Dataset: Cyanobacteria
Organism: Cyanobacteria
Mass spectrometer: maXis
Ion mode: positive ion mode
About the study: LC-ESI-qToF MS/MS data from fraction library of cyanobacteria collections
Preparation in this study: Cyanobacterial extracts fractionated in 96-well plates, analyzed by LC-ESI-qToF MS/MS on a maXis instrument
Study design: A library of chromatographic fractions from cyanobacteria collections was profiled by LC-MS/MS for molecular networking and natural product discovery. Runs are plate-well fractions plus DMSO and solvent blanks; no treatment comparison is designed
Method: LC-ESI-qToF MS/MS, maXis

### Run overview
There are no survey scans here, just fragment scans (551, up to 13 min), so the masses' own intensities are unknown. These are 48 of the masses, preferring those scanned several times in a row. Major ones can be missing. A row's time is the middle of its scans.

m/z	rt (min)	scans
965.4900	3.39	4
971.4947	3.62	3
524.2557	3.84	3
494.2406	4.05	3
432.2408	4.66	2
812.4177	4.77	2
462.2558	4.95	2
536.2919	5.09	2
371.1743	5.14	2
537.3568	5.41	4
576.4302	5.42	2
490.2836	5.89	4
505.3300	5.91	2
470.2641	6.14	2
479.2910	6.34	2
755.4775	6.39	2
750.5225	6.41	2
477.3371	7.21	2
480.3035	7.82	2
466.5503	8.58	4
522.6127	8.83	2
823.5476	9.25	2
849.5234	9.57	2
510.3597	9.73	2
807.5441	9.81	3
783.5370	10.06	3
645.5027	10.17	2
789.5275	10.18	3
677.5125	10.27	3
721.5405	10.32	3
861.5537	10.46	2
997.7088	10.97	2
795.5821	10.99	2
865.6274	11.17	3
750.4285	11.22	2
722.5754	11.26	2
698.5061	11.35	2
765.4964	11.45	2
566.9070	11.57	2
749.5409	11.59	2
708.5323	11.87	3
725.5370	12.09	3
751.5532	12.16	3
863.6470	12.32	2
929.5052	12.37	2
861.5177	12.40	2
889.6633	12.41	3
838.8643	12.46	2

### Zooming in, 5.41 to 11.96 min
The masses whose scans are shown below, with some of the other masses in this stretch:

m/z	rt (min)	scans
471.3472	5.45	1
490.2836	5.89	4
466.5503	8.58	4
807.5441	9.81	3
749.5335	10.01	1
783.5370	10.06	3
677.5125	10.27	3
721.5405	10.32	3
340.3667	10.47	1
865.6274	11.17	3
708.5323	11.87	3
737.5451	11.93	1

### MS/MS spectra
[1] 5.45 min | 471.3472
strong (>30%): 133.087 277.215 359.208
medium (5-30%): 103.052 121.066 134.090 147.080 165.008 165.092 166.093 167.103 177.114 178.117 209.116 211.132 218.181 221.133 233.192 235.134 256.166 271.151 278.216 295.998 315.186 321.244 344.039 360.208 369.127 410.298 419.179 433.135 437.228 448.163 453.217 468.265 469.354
Ion formula probably C30H47O4+.

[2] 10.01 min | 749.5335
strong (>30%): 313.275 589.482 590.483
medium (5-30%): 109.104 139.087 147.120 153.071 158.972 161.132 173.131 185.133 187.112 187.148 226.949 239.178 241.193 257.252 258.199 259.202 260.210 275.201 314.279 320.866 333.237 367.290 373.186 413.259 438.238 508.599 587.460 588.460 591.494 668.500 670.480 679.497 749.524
Ion formula probably C40H78O10P+.
Annotated peaks:
749.524 = C40H78O10P+ (precursor)
679.497 = C36H72O9P+
589.482 = C37H65O5+
313.275 = C19H37O3+
275.201 = C18H27O2+
241.193 = C18H25+
187.148 = C14H19+
187.112 = C13H15O+
185.133 = C14H17+
173.131 = C13H17+
161.132 = C12H17+
153.071 = C12H9+

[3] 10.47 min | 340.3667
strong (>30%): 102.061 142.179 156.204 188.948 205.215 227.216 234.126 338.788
Ion formula probably C21H46N3+. Some main peaks are unassigned, so the spectrum may be mixed.

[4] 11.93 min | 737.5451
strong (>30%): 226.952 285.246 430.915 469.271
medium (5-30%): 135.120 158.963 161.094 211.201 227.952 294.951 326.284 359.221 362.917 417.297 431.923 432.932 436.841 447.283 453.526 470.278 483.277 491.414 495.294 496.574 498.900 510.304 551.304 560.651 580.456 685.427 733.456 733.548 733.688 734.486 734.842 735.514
Ion formula probably C38H78N2O9P+.

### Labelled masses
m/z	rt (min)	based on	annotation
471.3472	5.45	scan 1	tentatively C30H47O4+
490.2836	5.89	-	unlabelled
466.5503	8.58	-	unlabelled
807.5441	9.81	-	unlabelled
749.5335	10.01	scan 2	tentatively C40H78O10P+
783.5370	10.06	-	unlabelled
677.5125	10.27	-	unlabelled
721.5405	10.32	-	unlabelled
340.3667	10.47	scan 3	tentatively C21H46N3+ (the spectrum may be mixed)
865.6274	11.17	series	probably an ethoxylated polymer, in a series 44.026 Da apart in neutral mass
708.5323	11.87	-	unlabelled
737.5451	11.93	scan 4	tentatively C38H78N2O9P+